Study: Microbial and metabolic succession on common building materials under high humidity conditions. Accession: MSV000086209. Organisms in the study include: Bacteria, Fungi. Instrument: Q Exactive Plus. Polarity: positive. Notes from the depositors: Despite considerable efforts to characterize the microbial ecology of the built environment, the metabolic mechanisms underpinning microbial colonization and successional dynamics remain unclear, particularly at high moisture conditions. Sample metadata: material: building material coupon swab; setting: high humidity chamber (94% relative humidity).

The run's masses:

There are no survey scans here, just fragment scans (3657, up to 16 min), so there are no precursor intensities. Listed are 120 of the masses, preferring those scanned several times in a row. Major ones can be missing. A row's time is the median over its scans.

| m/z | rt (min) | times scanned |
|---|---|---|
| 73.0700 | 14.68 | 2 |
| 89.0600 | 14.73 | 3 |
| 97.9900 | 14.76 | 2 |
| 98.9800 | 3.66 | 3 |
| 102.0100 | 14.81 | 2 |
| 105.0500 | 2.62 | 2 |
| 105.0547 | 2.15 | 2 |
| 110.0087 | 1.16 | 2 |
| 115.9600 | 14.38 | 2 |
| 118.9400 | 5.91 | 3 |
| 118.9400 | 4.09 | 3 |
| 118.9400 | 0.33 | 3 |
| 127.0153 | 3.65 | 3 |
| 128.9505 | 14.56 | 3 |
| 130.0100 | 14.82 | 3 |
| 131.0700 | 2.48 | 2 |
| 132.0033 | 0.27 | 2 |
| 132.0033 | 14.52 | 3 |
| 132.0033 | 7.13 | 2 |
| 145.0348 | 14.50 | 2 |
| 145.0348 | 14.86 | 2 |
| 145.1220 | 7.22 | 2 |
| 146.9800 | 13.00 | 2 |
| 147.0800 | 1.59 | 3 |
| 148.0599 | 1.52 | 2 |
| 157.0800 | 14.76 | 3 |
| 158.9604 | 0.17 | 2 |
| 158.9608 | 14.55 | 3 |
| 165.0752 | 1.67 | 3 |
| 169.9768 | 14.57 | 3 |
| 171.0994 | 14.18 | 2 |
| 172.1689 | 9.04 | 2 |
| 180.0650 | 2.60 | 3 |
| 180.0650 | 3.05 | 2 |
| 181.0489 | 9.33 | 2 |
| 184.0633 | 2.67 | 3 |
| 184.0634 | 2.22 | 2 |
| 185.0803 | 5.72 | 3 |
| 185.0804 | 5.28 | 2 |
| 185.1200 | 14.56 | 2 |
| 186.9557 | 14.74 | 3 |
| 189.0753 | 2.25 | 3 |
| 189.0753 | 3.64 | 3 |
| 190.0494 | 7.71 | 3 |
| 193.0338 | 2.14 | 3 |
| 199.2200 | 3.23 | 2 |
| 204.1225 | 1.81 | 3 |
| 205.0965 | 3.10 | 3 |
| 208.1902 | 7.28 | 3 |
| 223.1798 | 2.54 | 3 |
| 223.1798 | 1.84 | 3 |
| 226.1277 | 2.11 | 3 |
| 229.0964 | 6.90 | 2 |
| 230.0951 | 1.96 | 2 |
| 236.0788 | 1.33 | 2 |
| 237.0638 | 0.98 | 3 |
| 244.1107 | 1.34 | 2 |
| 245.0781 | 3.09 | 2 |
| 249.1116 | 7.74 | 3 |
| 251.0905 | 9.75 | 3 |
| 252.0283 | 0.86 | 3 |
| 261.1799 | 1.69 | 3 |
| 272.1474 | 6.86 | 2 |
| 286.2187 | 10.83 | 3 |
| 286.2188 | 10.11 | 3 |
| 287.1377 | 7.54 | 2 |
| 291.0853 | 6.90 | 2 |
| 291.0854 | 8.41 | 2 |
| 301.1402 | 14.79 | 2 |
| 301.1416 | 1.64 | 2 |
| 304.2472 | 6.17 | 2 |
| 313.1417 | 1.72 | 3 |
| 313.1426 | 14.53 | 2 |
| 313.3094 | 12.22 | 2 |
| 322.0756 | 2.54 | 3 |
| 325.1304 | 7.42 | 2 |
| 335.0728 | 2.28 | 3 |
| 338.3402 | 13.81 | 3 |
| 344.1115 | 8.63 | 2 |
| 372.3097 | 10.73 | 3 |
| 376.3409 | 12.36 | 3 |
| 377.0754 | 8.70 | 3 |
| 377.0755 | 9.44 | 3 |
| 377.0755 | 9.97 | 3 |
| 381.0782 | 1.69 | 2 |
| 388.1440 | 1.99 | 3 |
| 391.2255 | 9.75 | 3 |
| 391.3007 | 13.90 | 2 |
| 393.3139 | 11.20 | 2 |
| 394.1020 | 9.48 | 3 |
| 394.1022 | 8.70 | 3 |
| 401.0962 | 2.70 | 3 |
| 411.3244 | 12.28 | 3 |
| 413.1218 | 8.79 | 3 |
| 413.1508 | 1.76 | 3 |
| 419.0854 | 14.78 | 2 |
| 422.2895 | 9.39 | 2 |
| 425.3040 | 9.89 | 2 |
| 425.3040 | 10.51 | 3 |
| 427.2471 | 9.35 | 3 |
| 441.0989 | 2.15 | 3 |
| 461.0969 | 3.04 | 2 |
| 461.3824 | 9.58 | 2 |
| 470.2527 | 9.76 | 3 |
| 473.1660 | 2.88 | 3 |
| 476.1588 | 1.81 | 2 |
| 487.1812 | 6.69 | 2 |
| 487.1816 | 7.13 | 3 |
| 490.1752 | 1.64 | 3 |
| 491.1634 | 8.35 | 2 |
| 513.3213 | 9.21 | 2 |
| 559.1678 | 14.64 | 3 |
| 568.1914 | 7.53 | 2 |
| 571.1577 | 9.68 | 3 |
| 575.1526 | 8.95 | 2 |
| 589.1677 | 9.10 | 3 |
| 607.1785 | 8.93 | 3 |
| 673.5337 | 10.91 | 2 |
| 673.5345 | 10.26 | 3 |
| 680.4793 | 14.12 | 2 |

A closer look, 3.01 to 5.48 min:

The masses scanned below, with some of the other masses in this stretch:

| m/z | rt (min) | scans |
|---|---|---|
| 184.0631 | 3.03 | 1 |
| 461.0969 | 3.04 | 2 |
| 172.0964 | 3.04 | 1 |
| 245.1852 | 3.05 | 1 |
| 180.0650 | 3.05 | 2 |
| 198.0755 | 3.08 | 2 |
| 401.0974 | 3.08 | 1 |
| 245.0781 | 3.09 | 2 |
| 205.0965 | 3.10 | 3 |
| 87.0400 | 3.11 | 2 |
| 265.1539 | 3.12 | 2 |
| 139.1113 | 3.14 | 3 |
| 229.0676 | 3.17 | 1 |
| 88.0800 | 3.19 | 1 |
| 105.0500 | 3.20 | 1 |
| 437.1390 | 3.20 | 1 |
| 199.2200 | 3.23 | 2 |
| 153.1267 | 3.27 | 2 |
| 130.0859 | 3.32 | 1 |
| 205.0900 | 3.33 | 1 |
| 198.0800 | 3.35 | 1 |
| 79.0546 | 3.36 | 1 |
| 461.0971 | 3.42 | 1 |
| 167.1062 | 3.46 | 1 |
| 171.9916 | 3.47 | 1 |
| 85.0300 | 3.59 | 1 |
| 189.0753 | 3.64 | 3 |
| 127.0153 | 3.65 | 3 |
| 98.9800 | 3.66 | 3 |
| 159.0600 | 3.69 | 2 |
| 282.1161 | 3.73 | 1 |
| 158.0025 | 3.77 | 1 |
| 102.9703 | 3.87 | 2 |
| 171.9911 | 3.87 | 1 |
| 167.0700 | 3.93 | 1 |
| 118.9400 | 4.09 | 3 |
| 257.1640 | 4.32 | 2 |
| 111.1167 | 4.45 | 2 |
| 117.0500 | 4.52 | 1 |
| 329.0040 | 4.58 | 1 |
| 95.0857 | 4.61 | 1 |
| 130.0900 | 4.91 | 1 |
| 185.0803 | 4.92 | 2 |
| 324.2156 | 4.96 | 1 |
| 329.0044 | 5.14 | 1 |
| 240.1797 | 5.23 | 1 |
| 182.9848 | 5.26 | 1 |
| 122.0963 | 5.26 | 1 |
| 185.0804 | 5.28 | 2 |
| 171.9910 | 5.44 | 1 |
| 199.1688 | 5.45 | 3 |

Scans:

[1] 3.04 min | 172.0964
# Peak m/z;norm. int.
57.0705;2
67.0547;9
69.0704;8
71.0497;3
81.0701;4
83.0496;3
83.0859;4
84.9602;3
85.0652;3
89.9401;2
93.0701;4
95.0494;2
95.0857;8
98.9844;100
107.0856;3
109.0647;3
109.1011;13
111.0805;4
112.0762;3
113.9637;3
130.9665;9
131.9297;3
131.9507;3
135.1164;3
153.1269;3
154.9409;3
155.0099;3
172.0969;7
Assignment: C8H14NO3+; most likely C8H10O3 as [M+NH4]+. No structure assigned. Much of the strong signal is not assigned to this ion.

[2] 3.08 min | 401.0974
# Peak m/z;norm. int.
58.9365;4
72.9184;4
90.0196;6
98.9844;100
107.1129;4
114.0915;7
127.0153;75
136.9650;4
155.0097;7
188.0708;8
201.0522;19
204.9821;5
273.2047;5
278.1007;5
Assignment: Best ion formula, uncertain: C10H27O12P2+. (p = 0.81).
Assigned peaks:
- 98.9844: H4O4P+
- 127.0153: C2H8O4P+
- 155.0097: C3H8O5P+
- 201.0522: C5H14O6P+

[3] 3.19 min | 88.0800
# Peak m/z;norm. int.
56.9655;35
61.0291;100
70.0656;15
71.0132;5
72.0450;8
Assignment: Not annotated.

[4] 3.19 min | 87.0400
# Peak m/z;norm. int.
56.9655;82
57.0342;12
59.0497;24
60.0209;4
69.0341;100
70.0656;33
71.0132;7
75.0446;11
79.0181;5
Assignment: Unknown.

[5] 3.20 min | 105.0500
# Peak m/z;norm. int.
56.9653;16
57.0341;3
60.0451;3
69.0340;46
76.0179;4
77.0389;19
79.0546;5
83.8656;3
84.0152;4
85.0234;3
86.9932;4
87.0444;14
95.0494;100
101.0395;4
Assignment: No confident match or formula.

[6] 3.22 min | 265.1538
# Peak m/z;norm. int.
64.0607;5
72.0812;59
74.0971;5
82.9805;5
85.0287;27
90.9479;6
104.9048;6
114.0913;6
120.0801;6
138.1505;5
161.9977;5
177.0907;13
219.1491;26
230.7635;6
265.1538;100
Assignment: C14H21N2O3+; most likely C14H20N2O3 as [M+H]+. No structure assigned. (p = 0.81).
Assigned peaks:
- 72.0812: C4H10N+
- 74.0971: C4H12N+
- 85.0287: C4H5O2+
- 114.0913: C6H12NO+
- 120.0801: C8H10N+
- 177.0907: C11H13O2+ loss of C3H8N2O
- 219.1491: C13H19N2O+ loss of CH2O2
- 265.1538: C14H21N2O3+ precursor
Candidates for C14H20N2O3 [M+H]+, with the chance of each:
- Valylphenylalanine, CC(C)C(N)C(=O)NC(Cc1ccccc1)C(=O)O, p=0.10
- CC(C)C(NC(=O)CNCc1ccccc1)C(=O)O, p=0.06
- something else, p=0.84

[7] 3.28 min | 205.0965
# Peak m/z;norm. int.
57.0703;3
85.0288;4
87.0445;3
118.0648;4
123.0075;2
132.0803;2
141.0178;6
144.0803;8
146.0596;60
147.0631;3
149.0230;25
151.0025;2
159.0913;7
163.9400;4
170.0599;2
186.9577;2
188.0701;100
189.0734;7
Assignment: Level 2: Tryptophan | C11H12N2O2 | [M+H]+ | C(=O)(O)C(N)Cc1c[nH]c2ccccc12 Ambiguous: O=C(O)CNCc1c[nH]c2ccccc12 fits too.
Assigned peaks:
- 118.0648: C8H8N+ loss of C3H5NO2
- 132.0803: C9H10N+ loss of C2H3NO2
- 144.0803: C10H10N+ loss of CH3NO2
- 146.0596: C9H8NO+ loss of C2H5NO
- 159.0913: C10H11N2+ loss of CH2O2
- 170.0599: C11H8NO+ loss of H2O + NH3
- 188.0701: C11H10NO2+ loss of NH3

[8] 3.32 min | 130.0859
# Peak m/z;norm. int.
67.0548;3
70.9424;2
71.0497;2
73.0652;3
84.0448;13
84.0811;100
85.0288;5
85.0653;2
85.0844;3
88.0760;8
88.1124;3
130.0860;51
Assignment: C6H12NO2+; most likely C6H11NO2 as [M+H]+. No structure assigned. (p = 0.94).
Assigned peaks:
- 84.0448: C4H6NO+ loss of C2H6O
- 84.0811: C5H10N+ loss of CH2O2
- 85.0288: C4H5O2+ loss of C2H7N
- 88.0760: C4H10NO+ loss of C2H2O
- 130.0860: C6H12NO2+ precursor

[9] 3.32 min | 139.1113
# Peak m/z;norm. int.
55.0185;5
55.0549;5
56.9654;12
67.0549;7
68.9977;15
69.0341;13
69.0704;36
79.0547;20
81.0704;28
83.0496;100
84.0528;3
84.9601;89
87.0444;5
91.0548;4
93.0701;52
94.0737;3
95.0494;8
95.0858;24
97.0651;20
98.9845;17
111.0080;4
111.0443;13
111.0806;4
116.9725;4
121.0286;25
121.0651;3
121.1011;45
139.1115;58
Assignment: The ion is C9H15O+. (p = 1.00).
Assigned peaks:
- 55.0185: C3H3O+ loss of C6H12
- 55.0549: C4H7+ loss of C5H8O
- 67.0549: C5H7+ loss of C4H8O
- 69.0341: C4H5O+ loss of C5H10
- 69.0704: C5H9+ loss of C4H6O
- 79.0547: C6H7+ loss of C3H8O
- 81.0704: C6H9+ loss of C3H6O
- 83.0496: C5H7O+ loss of C4H8
- 93.0701: C7H9+ loss of C2H6O
- 95.0494: C6H7O+ loss of C3H8
- 95.0858: C7H11+ loss of C2H4O
- 97.0651: C6H9O+ loss of C3H6
- 121.1011: C9H13+ loss of H2O
- 139.1115: C9H15O+ precursor
Candidates for C9H14O [M+H]+, with the chance of each:
- Trans,cis-2,6-Nonadienal, CCC=CCCC=CC=O, p=0.14
- 7-methyloct-6-en-1-yn-3-ol, C#CC(O)CCC=C(C)C, p=0.05
- CC(C)C1C=CC(=O)CC1, p=0.05
- something else, p=0.76

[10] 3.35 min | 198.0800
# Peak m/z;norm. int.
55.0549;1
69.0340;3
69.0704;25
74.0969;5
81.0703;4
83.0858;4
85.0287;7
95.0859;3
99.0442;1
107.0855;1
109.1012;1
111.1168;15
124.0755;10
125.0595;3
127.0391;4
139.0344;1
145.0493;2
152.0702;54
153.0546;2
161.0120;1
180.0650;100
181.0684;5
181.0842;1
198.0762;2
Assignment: Low-mass fragments fit 69.0704 C5H9+.

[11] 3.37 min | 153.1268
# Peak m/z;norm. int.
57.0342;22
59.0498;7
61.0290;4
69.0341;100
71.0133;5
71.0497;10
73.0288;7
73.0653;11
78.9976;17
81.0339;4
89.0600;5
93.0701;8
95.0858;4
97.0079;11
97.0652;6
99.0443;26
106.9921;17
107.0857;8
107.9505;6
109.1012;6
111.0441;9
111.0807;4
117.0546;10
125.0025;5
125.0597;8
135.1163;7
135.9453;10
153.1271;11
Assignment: The ion is C10H17O+. (p = 1.00).
Assigned peaks:
- 57.0342: C3H5O+ loss of C7H12
- 59.0498: C3H7O+ loss of C7H10
- 69.0341: C4H5O+ loss of C6H12
- 71.0497: C4H7O+ loss of C6H10
- 73.0653: C4H9O+ loss of C6H8
- 93.0701: C7H9+ loss of C3H8O
- 97.0652: C6H9O+ loss of C4H8
- 107.0857: C8H11+ loss of C2H6O
- 109.1012: C8H13+ loss of C2H4O
- 111.0807: C7H11O+ loss of C3H6
- 135.1163: C10H15+ loss of H2O
- 153.1271: C10H17O+ precursor

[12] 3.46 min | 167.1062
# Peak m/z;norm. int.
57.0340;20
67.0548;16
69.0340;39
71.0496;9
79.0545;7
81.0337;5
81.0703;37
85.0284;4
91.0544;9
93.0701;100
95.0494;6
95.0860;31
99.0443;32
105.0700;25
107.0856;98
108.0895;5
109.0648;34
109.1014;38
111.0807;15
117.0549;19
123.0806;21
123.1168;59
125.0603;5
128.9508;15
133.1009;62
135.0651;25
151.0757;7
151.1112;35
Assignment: C10H15O2+; most likely C10H14O2 as [M+H]+. No structure assigned. (p = 0.74).
Assigned peaks:
- 57.0340: C3H5O+
- 67.0548: C5H7+
- 69.0340: C4H5O+ loss of C6H10O
- 71.0496: C4H7O+ loss of C6H8O
- 79.0545: C6H7+ loss of C4H8O2
- 81.0337: C5H5O+ loss of C5H10O
- 81.0703: C6H9+ loss of C4H6O2
- 85.0284: C4H5O2+ loss of C6H10
- 91.0544: C7H7+ loss of C3H8O2
- 93.0701: C7H9+ loss of C3H6O2
- 95.0494: C6H7O+ loss of C4H8O
- 95.0860: C7H11+ loss of C3H4O2
- 99.0443: C5H7O2+ loss of C5H8
- 105.0700: C8H9+ loss of C2H6O2
- 107.0856: C8H11+ loss of C2H4O2
- 109.0648: C7H9O+ loss of C3H6O
- 109.1014: C8H13+ loss of C2H2O2
- 111.0807: C7H11O+ loss of C3H4O
- 123.0806: C8H11O+ loss of C2H4O
- 123.1168: C9H15+ loss of CO2
- 125.0603: C7H9O2+ loss of C3H6
- 151.0757: C9H11O2+ loss of CH4
Candidates for C10H14O2 [M+H]+, with the chance of each:
- Nepetalactone, CC1=COC(=O)C2C(C)CCC12, p=0.07
- Wine lactone, CC1=CC2OC(=O)C(C)C2CC1, p=0.04
- something else, p=0.89

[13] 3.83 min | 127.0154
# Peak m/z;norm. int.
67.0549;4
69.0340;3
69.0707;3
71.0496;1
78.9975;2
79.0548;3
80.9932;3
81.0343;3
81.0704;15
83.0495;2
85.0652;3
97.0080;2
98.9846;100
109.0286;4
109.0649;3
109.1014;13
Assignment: [M+H]+ of C2H7O4P, probably Ethyl dihydrogen phosphate, CCOP(=O)(O)O. (p = 0.74).
Assigned peaks:
- 98.9846: H4O4P+ loss of C2H4
Candidates for C2H7O4P [M+H]+, with the chance of each:
- Ethyl dihydrogen phosphate, CCOP(=O)(O)O, p=0.74
- something else, p=0.26

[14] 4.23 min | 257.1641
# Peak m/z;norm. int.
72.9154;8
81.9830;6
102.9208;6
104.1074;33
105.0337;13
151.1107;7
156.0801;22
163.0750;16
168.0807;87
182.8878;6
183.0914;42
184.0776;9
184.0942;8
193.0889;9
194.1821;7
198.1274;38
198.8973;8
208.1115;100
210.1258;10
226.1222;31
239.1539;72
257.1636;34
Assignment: Level 3: C16H20N2O | [M+H]+ | Chanoclavine-I or isomer | CNC1Cc2c[nH]c3cccc(c23)C1C=C(C)CO.
Assigned peaks:
- 156.0801: C11H10N+
- 168.0807: C12H10N+ loss of C4H11NO
- 183.0914: C12H11N2+ loss of C4H10O
- 198.1274: C14H16N+ loss of C2H5NO
- 208.1115: C15H14N+
- 226.1222: C15H16NO+ loss of CH5N
- 239.1539: C16H19N2+ loss of H2O
- 257.1636: C16H21N2O+ precursor

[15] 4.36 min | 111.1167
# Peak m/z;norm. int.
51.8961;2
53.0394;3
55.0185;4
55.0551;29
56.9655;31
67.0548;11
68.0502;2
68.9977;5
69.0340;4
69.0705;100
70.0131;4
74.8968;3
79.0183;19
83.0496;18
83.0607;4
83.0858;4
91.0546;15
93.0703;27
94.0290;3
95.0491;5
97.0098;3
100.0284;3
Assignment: The ion is C8H15+. (p = 1.00).
Assigned peaks:
- 55.0551: C4H7+ loss of C4H8
- 67.0548: C5H7+ loss of C3H8
- 69.0705: C5H9+ loss of C3H6

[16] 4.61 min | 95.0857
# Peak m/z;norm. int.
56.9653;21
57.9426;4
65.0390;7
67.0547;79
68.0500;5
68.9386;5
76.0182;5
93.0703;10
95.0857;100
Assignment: The ion is C7H11+. (p = 0.90).
Assigned peaks:
- 65.0390: C5H5+ loss of C2H6
- 67.0547: C5H7+ loss of C2H4
- 95.0857: C7H11+ precursor

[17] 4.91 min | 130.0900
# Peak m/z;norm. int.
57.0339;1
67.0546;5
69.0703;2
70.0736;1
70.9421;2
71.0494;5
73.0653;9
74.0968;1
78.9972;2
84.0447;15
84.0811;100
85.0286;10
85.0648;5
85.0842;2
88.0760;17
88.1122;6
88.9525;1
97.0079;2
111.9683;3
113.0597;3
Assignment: Unknown.

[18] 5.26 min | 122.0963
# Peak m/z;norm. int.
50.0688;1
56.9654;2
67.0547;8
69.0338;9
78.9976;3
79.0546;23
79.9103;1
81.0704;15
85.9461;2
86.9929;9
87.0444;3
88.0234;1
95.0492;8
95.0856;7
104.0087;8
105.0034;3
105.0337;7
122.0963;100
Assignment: The ion is C8H12N+. (p = 0.93).
Assigned peaks:
- 67.0547: C5H7+ loss of C3H5N
- 79.0546: C6H7+ loss of C2H5N
- 81.0704: C6H9+ loss of C2H3N
- 95.0856: C7H11+ loss of HCN
- 122.0963: C8H12N+ precursor

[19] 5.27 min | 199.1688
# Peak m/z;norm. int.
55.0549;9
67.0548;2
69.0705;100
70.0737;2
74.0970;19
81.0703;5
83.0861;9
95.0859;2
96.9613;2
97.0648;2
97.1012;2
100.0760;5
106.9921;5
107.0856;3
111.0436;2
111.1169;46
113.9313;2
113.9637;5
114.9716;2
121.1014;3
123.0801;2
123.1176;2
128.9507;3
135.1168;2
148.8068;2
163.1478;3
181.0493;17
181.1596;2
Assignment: The ion is C12H23O2+. (p = 1.00).
Assigned peaks:
- 55.0549: C4H7+
- 69.0705: C5H9+
- 81.0703: C6H9+
- 83.0861: C6H11+
- 111.1169: C8H15+ loss of C4H8O2

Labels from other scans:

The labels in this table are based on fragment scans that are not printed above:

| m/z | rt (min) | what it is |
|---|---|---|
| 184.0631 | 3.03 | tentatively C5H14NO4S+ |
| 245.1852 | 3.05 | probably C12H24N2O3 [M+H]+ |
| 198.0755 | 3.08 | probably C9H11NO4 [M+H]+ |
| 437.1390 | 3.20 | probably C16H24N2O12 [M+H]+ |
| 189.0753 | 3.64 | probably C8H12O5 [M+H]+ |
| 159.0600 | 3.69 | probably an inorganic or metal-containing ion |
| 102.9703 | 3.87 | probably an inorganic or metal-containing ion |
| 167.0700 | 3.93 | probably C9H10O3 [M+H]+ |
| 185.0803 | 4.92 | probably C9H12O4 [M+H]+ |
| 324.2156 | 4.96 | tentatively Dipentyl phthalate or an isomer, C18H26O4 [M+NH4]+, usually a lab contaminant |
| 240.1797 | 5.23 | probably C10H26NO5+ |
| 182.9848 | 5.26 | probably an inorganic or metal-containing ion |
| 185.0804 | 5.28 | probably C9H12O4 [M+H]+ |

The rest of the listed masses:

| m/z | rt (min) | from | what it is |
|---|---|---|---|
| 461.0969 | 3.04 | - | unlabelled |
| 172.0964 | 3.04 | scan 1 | probably C8H10O3 [M+NH4]+ (the spectrum may be mixed) |
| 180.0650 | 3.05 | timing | probably [M+H-H2O]+ of the molecule that gives 198.0755 (C9H11NO4) |
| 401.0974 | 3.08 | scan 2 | tentatively C10H27O12P2+ |
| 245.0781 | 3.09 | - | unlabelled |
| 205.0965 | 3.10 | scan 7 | putatively Tryptophan or an isomer, C11H12N2O2 [M+H]+ |
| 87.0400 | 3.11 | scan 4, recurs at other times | unlabelled (perhaps background, or a peak's tail) |
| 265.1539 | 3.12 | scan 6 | probably C14H20N2O3 [M+H]+ |
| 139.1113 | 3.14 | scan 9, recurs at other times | C9H15O+ (perhaps background, or a peak's tail) |
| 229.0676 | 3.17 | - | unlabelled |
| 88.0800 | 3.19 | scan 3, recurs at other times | unlabelled (perhaps background, or a peak's tail) |
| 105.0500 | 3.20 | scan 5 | unlabelled |
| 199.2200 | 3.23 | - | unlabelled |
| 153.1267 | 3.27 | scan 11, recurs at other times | C10H17O+ (perhaps background, or a peak's tail) |
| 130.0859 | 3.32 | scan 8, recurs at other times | probably C6H11NO2 [M+H]+ (perhaps background, or a peak's tail) |
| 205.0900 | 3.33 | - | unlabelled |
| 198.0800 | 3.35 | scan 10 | unlabelled |
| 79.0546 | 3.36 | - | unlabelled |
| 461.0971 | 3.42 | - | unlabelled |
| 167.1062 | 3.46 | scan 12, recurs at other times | probably C10H14O2 [M+H]+ (perhaps background, or a peak's tail) |
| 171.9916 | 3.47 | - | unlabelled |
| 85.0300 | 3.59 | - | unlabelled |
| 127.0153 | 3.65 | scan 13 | likely Ethyl dihydrogen phosphate, C2H7O4P [M+H]+ |
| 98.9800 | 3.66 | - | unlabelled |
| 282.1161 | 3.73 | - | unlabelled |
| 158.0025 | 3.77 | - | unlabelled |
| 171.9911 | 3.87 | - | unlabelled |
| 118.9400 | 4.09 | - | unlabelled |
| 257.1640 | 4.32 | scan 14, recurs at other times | tentatively Chanoclavine-I or an isomer, C16H20N2O [M+H]+ (perhaps background, or a peak's tail) |
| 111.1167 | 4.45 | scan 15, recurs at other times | C8H15+ (perhaps background, or a peak's tail) |
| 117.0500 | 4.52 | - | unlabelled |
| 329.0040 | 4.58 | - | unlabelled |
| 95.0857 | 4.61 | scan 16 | C7H11+ |
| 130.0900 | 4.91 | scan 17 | unlabelled |
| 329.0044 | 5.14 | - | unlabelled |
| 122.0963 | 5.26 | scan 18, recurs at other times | C8H12N+ (perhaps background, or a peak's tail) |
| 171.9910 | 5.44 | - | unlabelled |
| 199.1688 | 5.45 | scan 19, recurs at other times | C12H23O2+ (perhaps background, or a peak's tail) |

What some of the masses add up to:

- At 3.08 min, 2 masses probably come from one molecule, C9H11NO4: 198.0755 [M+H]+ and 180.0650 [M+H-H2O]+.